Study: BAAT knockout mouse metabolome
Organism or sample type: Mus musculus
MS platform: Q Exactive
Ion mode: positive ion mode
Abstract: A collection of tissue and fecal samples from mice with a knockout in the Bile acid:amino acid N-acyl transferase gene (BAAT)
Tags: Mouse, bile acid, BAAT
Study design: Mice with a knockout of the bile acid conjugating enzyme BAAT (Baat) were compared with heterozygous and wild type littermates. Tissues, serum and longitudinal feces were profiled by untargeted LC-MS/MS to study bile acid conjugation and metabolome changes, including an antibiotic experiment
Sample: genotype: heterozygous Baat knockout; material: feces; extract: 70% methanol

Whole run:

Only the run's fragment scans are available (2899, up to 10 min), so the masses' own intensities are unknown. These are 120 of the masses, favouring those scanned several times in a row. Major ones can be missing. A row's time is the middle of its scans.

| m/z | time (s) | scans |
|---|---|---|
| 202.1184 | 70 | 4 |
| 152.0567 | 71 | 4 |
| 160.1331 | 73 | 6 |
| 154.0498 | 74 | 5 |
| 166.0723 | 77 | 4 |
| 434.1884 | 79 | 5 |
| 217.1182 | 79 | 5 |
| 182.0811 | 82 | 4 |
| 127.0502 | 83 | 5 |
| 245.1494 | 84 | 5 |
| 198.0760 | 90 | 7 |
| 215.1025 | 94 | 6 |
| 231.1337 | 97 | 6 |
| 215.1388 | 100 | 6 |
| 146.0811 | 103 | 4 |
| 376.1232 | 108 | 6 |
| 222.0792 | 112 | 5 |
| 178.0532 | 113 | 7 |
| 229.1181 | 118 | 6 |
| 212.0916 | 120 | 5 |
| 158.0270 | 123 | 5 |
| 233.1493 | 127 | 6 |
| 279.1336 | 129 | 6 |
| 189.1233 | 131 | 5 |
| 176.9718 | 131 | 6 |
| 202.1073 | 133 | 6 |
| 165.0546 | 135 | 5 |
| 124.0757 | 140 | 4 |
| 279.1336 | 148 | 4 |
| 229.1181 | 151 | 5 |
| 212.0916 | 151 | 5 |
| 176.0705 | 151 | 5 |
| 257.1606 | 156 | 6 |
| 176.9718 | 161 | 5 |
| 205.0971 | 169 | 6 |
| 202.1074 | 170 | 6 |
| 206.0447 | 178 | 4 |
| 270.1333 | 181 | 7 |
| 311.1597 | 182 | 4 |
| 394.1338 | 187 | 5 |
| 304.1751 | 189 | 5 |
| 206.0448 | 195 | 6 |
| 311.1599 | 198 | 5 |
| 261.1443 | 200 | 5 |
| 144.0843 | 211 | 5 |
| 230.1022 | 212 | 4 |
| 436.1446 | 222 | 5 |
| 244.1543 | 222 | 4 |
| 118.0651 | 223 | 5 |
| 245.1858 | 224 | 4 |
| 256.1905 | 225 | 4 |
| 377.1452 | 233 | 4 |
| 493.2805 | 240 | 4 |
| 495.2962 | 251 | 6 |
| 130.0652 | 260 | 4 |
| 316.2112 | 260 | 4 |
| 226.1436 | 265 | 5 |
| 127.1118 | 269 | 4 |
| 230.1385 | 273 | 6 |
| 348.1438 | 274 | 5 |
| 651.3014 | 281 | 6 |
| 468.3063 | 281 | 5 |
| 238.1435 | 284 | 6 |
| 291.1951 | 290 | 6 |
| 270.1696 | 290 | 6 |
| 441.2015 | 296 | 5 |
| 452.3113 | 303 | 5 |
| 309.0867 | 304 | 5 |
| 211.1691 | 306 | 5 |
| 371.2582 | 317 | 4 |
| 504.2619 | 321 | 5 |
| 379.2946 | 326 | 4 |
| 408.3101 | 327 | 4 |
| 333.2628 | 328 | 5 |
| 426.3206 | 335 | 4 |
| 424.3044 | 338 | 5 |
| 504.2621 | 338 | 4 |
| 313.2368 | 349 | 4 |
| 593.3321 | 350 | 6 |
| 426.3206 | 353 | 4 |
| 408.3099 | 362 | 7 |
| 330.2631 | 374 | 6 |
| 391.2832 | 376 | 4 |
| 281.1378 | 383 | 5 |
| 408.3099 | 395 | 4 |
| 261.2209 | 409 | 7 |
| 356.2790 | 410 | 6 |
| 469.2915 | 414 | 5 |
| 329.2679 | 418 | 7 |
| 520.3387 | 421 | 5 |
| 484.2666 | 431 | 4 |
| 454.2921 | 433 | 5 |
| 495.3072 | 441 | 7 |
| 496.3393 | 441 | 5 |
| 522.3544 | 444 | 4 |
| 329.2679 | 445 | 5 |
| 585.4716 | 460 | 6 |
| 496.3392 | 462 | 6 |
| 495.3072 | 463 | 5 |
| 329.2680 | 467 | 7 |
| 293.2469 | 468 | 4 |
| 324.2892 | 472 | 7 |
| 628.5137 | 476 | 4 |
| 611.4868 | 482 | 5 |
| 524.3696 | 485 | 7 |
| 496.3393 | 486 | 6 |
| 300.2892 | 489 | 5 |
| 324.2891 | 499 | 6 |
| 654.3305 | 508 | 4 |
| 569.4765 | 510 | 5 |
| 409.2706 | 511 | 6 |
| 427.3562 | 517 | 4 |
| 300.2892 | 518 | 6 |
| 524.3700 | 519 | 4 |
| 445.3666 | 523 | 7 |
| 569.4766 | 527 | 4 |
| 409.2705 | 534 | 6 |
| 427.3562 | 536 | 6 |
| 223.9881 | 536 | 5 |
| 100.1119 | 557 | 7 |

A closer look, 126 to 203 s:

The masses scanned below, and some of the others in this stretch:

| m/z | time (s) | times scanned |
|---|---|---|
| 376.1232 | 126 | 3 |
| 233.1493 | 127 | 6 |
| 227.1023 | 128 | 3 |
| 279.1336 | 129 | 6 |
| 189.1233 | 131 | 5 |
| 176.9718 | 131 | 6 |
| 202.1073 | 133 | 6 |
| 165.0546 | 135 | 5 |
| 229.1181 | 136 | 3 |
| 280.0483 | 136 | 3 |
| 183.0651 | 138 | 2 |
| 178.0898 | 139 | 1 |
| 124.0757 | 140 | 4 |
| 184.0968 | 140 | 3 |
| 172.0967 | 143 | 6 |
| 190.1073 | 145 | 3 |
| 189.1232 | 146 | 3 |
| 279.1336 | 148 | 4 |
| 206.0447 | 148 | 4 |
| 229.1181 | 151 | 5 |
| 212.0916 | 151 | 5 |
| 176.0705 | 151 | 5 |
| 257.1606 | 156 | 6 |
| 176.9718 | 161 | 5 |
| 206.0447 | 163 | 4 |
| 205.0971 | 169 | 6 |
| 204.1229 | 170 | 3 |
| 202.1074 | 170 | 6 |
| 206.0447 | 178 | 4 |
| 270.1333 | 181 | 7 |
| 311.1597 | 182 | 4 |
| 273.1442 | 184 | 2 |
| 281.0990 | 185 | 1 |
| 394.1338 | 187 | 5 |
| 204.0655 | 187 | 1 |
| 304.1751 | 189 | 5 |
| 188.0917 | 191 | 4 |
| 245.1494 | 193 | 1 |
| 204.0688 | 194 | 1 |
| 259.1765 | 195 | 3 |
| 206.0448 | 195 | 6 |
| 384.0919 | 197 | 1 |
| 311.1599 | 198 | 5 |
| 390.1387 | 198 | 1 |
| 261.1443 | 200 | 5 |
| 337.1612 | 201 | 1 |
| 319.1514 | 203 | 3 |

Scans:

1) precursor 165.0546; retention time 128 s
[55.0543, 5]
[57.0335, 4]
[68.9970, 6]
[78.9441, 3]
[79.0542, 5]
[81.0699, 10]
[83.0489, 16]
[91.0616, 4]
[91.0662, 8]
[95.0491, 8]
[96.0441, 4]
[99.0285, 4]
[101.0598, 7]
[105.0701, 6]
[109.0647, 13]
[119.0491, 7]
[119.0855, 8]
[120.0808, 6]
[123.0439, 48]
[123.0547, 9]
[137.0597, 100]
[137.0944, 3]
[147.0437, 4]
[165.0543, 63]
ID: Ion formula C9H9O3+; adduct and structure open. Estimated probability 1.00.
Assigned peaks:
- 57.0335 C3H5O+ loss of C6H4O2
- 68.9970 C3HO2+ loss of C6H8O
- 79.0542 C6H7+ loss of C3H2O3
- 81.0699 C6H9+ loss of C3O3
- 83.0489 C5H7O+ loss of C4H2O2
- 95.0491 C6H7O+ loss of C3H2O2
- 109.0647 C7H9O+ loss of C2O2
- 119.0491 C8H7O+ loss of CH2O2
- 123.0439 C7H7O2+ loss of C2H2O
- 137.0597 C8H9O2+ loss of CO
- 147.0437 C9H7O2+ loss of H2O
- 165.0543 C9H9O3+ (precursor)

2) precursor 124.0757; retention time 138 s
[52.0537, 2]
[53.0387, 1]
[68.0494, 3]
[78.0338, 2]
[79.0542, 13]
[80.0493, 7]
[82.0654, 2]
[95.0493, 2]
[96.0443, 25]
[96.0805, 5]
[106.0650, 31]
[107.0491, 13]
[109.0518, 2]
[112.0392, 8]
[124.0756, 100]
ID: Ion formula C7H10NO+; adduct and structure open. Estimated probability 1.00.
Assigned peaks:
- 53.0387 C4H5+ loss of C3H5NO
- 68.0494 C4H6N+ loss of C3H4O
- 78.0338 C5H4N+ loss of C2H6O
- 79.0542 C6H7+ loss of CH3NO
- 80.0493 C5H6N+ loss of C2H4O
- 82.0654 C5H8N+ loss of C2H2O
- 95.0493 C6H7O+ loss of CH3N
- 96.0443 C5H6NO+ loss of C2H4
- 96.0805 C6H10N+ loss of CO
- 106.0650 C7H8N+ loss of H2O
- 107.0491 C7H7O+ loss of NH3
- 124.0756 C7H10NO+ (precursor)

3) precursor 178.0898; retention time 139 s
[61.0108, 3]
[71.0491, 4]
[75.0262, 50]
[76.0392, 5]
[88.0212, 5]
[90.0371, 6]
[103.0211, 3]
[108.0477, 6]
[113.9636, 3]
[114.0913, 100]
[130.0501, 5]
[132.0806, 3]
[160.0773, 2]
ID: Ion formula probably C7H16NO2S+. Estimated probability 0.79.
Assigned peaks:
- 75.0262 C3H7S+ loss of C4H9NO2
- 76.0392 C2H6NO2+ loss of C5H10S
- 88.0212 C3H6NS+ loss of C4H10O2
- 90.0371 C3H8NS+ loss of C4H8O2
- 108.0477 C3H10NOS+ loss of C4H6O
- 114.0913 C6H12NO+ loss of CH4OS

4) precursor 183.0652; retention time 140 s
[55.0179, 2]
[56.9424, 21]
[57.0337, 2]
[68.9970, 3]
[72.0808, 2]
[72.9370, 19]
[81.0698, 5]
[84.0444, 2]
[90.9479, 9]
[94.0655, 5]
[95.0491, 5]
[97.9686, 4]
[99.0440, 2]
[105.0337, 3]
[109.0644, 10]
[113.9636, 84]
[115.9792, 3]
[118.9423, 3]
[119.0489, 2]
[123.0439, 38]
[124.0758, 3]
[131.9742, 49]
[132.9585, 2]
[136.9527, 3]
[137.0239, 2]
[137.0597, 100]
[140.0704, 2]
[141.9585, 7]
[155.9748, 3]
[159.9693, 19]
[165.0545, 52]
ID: Ion C9H11O4+, likely [M+H]+ of C9H10O4; structure open. Much of the strong signal is not assigned to this ion.

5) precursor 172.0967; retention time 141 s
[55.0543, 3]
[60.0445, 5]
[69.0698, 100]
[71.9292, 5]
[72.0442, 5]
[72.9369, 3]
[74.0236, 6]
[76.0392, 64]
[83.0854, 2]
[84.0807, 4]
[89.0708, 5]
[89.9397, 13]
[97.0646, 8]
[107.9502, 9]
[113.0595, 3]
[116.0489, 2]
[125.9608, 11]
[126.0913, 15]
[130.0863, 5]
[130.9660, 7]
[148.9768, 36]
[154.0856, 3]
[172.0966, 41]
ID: Ion formula C8H14NO3+; adduct and structure open. Estimated probability 1.00. Likely class: Carboxylic acids and derivatives.
Assigned peaks:
- 60.0445 C2H6NO+ loss of C6H8O2
- 69.0698 C5H9+ loss of C3H5NO3
- 72.0442 C3H6NO+ loss of C5H8O2
- 74.0236 C2H4NO2+ loss of C6H10O
- 76.0392 C2H6NO2+ loss of C6H8O
- 84.0807 C5H10N+ loss of C3H4O3
- 97.0646 C6H9O+ loss of C2H5NO2
- 126.0913 C7H12NO+ loss of CH2O2
- 130.0863 C6H12NO2+ loss of C2H2O
- 172.0966 C8H14NO3+ (precursor)

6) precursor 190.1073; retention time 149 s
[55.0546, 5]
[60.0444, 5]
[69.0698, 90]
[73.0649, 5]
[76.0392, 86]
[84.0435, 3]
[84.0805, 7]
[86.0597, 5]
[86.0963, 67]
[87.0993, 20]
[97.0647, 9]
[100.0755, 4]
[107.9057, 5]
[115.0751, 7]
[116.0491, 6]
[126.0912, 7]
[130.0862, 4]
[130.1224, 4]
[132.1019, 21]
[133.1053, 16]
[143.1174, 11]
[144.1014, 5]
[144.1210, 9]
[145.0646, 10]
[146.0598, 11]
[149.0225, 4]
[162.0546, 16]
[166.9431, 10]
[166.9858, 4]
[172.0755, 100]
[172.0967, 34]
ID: Ion formula C8H16NO4+; adduct and structure open. Estimated probability 1.00.
Assigned peaks:
- 55.0546 C4H7+ loss of C4H9NO4
- 60.0444 C2H6NO+ loss of C6H10O3
- 69.0698 C5H9+ loss of C3H7NO4
- 73.0649 C4H9O+ loss of C4H7NO3
- 76.0392 C2H6NO2+ loss of C6H10O2
- 84.0805 C5H10N+ loss of C3H6O4
- 86.0597 C4H8NO+ loss of C4H8O3
- 86.0963 C5H12N+ loss of C3H4O4
- 97.0647 C6H9O+ loss of C2H7NO3
- 100.0755 C5H10NO+ loss of C3H6O3
- 115.0751 C6H11O2+ loss of C2H5NO2
- 126.0912 C7H12NO+ loss of CH2O2 + H2O
- 130.0862 C6H12NO2+ loss of C2H4O2
- 132.1019 C6H14NO2+ loss of C2H2O2
- 144.1014 C7H14NO2+ loss of CH2O2
- 172.0967 C8H14NO3+ loss of H2O

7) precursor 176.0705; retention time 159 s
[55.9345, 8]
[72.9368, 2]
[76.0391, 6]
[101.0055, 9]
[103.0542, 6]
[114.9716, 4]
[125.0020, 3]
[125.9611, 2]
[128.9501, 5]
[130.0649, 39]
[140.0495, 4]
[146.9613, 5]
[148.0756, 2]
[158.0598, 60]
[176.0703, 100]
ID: Ion C10H10NO2+, likely [M+H]+ of C10H9NO2; structure open. Estimated probability 0.98. Likely class: Quinolines and derivatives.
Assigned peaks:
- 76.0391 C2H6NO2+ loss of C8H4
- 103.0542 C8H7+ loss of C2H3NO2
- 130.0649 C9H8N+ loss of CH2O2
- 140.0495 C10H6N+ loss of 2 H2O
- 148.0756 C9H10NO+ loss of CO
- 158.0598 C10H8NO+ loss of H2O
- 176.0703 C10H10NO2+ (precursor)
Candidates for C10H9NO2 [M+H]+, with the chance of each:
- 7-hydroxy-4-methyl-1H-quinolin-2-one, Cc1cc(=O)[nH]c2cc(O)ccc12 0.19
- 3-methyl-quinolin-2,8-diol, Cc1cc2cccc(O)c2nc1O 0.06
- not listed 0.75

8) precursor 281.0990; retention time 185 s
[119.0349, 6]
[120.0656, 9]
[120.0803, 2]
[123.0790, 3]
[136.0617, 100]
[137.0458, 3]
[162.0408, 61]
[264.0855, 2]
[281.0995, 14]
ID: Tentatively 3-hydroxy-2-(7H-purin-6-ylcarbamoylamino)butanoic acid, CC(O)C(NC(=O)Nc1ncnc2nc[nH]c12)C(=O)O (C10H12N6O4, [M+H]+). Estimated probability 0.66.
Assigned peaks:
- 119.0349 C5H3N4+ loss of C5H10N2O4
- 120.0656 C4H10NO3+ loss of C6H3N5O
- 136.0617 C5H6N5+ loss of C5H7NO4
- 162.0408 C6H4N5O+ loss of C4H9NO3
- 281.0995 C10H13N6O4+ (precursor)
Candidates for C10H12N6O4 [M+H]+, with the chance of each:
- 3-hydroxy-2-(7H-purin-6-ylcarbamoylamino)butanoic acid, CC(O)C(NC(=O)Nc1ncnc2nc[nH]c12)C(=O)O 0.66
- not listed 0.34

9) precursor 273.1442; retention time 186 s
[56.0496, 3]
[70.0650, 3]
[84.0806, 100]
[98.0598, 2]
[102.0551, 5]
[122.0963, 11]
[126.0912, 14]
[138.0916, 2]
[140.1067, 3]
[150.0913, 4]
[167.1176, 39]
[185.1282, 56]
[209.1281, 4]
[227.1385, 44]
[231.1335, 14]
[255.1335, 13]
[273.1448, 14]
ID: Ion formula C12H21N2O5+; adduct and structure open. Estimated probability 1.00.
Assigned peaks:
- 84.0806 C5H10N+ loss of C7H11NO5
- 102.0551 C4H8NO2+ loss of C8H13NO3
- 122.0963 C8H12N+ loss of C4H9NO5
- 126.0912 C7H12NO+ loss of C5H9NO4
- 167.1176 C9H15N2O+ loss of C3H6O4
- 185.1282 C9H17N2O2+ loss of C3H4O3
- 227.1385 C11H19N2O3+ loss of CH2O2
- 231.1335 C10H19N2O4+ loss of C2H2O
- 255.1335 C12H19N2O4+ loss of H2O
- 273.1448 C12H21N2O5+ (precursor)

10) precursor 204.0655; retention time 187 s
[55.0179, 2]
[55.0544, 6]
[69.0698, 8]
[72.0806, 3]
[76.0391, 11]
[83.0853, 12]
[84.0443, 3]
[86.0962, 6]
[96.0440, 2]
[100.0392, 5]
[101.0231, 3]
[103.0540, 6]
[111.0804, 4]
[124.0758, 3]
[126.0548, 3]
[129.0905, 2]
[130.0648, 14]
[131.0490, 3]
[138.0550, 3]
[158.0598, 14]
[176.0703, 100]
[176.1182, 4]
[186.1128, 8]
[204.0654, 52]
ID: Ion C11H10NO3+, likely [M+H]+ of C11H9NO3; structure open. Estimated probability 0.96.
Assigned peaks:
- 100.0392 C4H6NO2+ loss of C7H4O
- 103.0540 C8H7+ loss of C3H3NO3
- 130.0648 C9H8N+ loss of C2H2O3
- 158.0598 C10H8NO+ loss of CH2O2
- 176.0703 C10H10NO2+ loss of CO
- 204.0654 C11H10NO3+ (precursor)

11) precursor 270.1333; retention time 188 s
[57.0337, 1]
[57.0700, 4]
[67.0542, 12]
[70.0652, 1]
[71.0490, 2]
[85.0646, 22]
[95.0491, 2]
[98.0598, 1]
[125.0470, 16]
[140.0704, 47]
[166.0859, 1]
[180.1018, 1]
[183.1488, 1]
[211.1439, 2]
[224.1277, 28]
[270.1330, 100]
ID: Ion C13H20NO5+, likely [M+H]+ of C13H19NO5; structure open. Estimated probability 0.93.
Assigned peaks:
- 57.0700 C4H9+
- 67.0542 C5H7+
- 85.0646 C5H9O+ loss of C8H11NO4
- 95.0491 C6H7O+ loss of C7H13NO4
- 125.0470 C6H7NO2+•
- 140.0704 C7H10NO2+ loss of C6H10O3
- 224.1277 C12H18NO3+ loss of CH2O2
- 270.1330 C13H20NO5+ (precursor)

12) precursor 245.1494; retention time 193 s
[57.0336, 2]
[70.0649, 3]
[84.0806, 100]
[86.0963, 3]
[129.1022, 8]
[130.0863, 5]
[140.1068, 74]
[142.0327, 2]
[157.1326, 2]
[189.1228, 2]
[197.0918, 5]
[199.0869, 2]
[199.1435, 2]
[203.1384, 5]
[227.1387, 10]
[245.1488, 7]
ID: Ion C11H21N2O4+, likely [M+H]+ of C11H20N2O4; structure open. Estimated probability 0.99. Likely class: Carboxylic acids and derivatives.
Assigned peaks:
- 84.0806 C5H10N+ loss of C6H11NO4
- 129.1022 C6H13N2O+ loss of C5H8O3
- 130.0863 C6H12NO2+ loss of C5H9NO2
- 140.1068 C8H14NO+ loss of C3H7NO3
- 197.0918 C9H13N2O3+
- 203.1384 C9H19N2O3+ loss of C2H2O
- 227.1387 C11H19N2O3+ loss of H2O
- 245.1488 C11H21N2O4+ (precursor)
Candidates for C11H20N2O4 [M+H]+, with the chance of each:
- 2-acetamido-6-(propanoylamino)hexanoic acid, CCC(=O)NCCCCC(NC(C)=O)C(=O)O (in silico) 0.22
- not listed 0.78

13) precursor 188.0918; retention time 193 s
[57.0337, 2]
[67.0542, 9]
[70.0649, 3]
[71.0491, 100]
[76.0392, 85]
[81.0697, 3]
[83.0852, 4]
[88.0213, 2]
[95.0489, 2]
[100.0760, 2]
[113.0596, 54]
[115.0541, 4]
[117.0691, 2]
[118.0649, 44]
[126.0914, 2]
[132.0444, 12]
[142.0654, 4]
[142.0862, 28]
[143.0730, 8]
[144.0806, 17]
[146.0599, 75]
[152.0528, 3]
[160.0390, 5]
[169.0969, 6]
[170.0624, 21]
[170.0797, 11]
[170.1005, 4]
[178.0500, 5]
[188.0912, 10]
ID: Ion C8H14NO4+, likely [M+H]+ of C8H13NO4; structure open. Estimated probability 0.72. Likely class: Carboxylic acids and derivatives.
Assigned peaks:
- 67.0542 C5H7+ loss of C3H7NO4
- 71.0491 C4H7O+ loss of C4H7NO3
- 76.0392 C2H6NO2+ loss of C6H8O2
- 113.0596 C6H9O2+ loss of C2H5NO2
- 142.0862 C7H12NO2+ loss of CH2O2
- 188.0912 C8H14NO4+ (precursor)
Candidates for C8H13NO4 [M+H]+, with the chance of each:
- CCCC(=O)CC(=O)NCC(=O)O (in silico) 0.17
- not listed 0.83

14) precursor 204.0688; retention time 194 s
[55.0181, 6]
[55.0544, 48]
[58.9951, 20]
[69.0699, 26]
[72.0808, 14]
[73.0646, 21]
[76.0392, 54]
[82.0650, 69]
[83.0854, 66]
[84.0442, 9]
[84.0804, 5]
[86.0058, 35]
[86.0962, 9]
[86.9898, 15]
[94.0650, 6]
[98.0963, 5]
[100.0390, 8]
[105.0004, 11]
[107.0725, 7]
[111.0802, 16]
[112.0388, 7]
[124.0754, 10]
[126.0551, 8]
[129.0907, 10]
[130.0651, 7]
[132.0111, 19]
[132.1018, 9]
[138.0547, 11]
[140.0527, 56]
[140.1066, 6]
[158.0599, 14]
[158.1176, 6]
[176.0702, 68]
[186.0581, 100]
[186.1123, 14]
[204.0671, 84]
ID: Neutral losses: H2O to 186.0581, CH2O2 + H2O to 140.0527. Low-mass fragments fit 140.1066 C8H14NO+, 132.1018 C6H14NO2+, 129.0907 C7H13O2+, 126.0551 C6H8NO2+, 124.0754 C7H10NO+, 112.0388 C5H6NO2+, 111.0802 C7H11O+, 100.0390 C4H6NO2+, 98.0963 C6H12N+, 94.0650 C6H8N+, 86.0962 C5H12N+, 84.0804 C5H10N+, 84.0442 C4H6NO+, 83.0854 C6H11+, 82.0650 C5H8N+, 76.0392 C2H6NO2+, 73.0646 C4H9O+, 72.0808 C4H10N+, 69.0699 C5H9+, 55.0544 C4H7+, 55.0181 C3H3O+. No formula scored well. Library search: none.

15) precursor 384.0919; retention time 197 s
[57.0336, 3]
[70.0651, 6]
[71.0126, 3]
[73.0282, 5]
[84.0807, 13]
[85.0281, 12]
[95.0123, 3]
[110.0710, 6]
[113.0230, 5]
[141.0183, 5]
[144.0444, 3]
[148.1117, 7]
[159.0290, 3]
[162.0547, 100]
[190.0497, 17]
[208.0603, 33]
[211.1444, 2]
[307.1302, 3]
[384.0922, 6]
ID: Ion formula C16H18NO10+; adduct and structure open. Estimated probability 0.99.
Assigned peaks:
- 70.0651 C4H8N+
- 73.0282 C3H5O2+
- 84.0807 C5H10N+
- 85.0281 C4H5O2+
- 113.0230 C5H5O3+
- 141.0183 C6H5O4+
- 148.1117 C10H14N+
- 162.0547 C9H8NO2+
- 190.0497 C10H8NO3+ loss of C6H10O7
- 208.0603 C10H10NO4+ loss of C6H8O6
- 384.0922 C16H18NO10+ (precursor)

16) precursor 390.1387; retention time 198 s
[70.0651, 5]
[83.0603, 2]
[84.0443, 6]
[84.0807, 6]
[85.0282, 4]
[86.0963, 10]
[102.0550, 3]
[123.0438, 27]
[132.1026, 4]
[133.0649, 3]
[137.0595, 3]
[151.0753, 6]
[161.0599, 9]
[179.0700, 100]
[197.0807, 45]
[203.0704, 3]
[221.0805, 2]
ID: Ion formula C16H24NO10+; adduct and structure open. Estimated probability 1.00. Likely class: Organooxygen compounds.
Assigned peaks:
- 123.0438 C7H7O2+
- 151.0753 C9H11O2+
- 161.0599 C10H9O2+
- 179.0700 C10H11O3+
- 197.0807 C10H13O4+ loss of C6H11NO6

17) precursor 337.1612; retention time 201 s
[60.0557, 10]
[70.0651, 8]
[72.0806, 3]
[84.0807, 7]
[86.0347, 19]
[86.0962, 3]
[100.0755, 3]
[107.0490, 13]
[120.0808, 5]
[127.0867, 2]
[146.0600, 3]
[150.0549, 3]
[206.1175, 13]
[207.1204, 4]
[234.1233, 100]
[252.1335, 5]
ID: Ion formula probably C14H21N6O4+. Another ion of the same compound would help confirm this. Estimated probability 0.56.
Assigned peaks:
- 70.0651 C4H8N+
- 84.0807 C5H10N+
- 107.0490 C7H7O+
- 120.0808 C8H10N+
- 234.1233 C12H16N3O2+ loss of C2H5N3O2
- 252.1335 C12H18N3O3+ loss of C2H3N3O

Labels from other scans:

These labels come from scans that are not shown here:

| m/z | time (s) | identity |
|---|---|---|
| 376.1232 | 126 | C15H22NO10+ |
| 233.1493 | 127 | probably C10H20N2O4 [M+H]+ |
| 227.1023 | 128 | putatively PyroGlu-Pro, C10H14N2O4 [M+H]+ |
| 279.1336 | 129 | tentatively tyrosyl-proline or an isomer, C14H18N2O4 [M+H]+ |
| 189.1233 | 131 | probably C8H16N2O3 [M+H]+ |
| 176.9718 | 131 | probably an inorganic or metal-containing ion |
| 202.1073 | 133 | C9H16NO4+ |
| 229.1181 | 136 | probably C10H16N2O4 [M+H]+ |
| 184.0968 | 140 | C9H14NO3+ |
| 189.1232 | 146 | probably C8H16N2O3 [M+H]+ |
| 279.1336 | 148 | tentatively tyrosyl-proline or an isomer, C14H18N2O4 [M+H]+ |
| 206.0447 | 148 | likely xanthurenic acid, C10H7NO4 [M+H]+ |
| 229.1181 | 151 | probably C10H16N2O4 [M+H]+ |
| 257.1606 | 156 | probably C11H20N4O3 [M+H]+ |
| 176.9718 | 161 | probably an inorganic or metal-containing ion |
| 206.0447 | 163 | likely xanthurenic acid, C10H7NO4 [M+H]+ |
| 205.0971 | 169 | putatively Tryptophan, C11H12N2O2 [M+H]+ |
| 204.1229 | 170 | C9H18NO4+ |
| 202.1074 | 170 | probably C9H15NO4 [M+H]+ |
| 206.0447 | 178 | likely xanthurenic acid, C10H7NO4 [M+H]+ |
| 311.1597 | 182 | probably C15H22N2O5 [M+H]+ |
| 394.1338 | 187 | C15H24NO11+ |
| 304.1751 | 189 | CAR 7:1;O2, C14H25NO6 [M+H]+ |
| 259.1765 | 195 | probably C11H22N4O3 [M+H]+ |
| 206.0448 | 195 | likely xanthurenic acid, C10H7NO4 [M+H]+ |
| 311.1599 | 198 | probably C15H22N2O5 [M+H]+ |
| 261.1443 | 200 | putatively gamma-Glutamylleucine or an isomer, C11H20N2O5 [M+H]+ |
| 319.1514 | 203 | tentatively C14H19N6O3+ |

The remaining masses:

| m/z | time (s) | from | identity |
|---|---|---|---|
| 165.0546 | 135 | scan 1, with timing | probably [M+H-H2O]+ of the molecule that gives 183.0651 (C9H10O4) |
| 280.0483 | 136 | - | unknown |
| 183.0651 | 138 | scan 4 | probably C9H10O4 [M+H]+ (the spectrum may be mixed) |
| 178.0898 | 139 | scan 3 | tentatively C7H16NO2S+ |
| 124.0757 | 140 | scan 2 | C7H10NO+ |
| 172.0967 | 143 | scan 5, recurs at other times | C8H14NO3+ (perhaps background, or a peak's tail) |
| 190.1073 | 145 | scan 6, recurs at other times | C8H16NO4+ (perhaps background, or a peak's tail) |
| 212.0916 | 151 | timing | probably [M+H-NH3]+ of the molecule that gives 229.1181 (C10H16N2O4) |
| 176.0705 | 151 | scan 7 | probably C10H9NO2 [M+H]+ |
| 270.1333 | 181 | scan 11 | probably C13H19NO5 [M+H]+ |
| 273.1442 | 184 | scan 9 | C12H21N2O5+ |
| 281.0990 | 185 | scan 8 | tentatively 3-hydroxy-2-(7H-purin-6-ylcarbamoylamino)butanoic acid, C10H12N6O4 [M+H]+ |
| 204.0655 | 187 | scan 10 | probably C11H9NO3 [M+H]+ |
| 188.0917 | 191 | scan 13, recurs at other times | probably C8H13NO4 [M+H]+ (perhaps background, or a peak's tail) |
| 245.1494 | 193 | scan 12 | probably C11H20N2O4 [M+H]+ |
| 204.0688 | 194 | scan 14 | unknown |
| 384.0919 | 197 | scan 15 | C16H18NO10+ |
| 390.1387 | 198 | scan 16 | C16H24NO10+ |
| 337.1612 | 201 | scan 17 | tentatively C14H21N6O4+ |

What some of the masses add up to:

- At 138 s, 2 masses probably come from one molecule, C9H10O4: 183.0651 [M+H]+ and 165.0546 [M+H-H2O]+.
- At 151 s, 2 masses probably come from one molecule, C10H16N2O4: 229.1181 [M+H]+ and 212.0916 [M+H-NH3]+.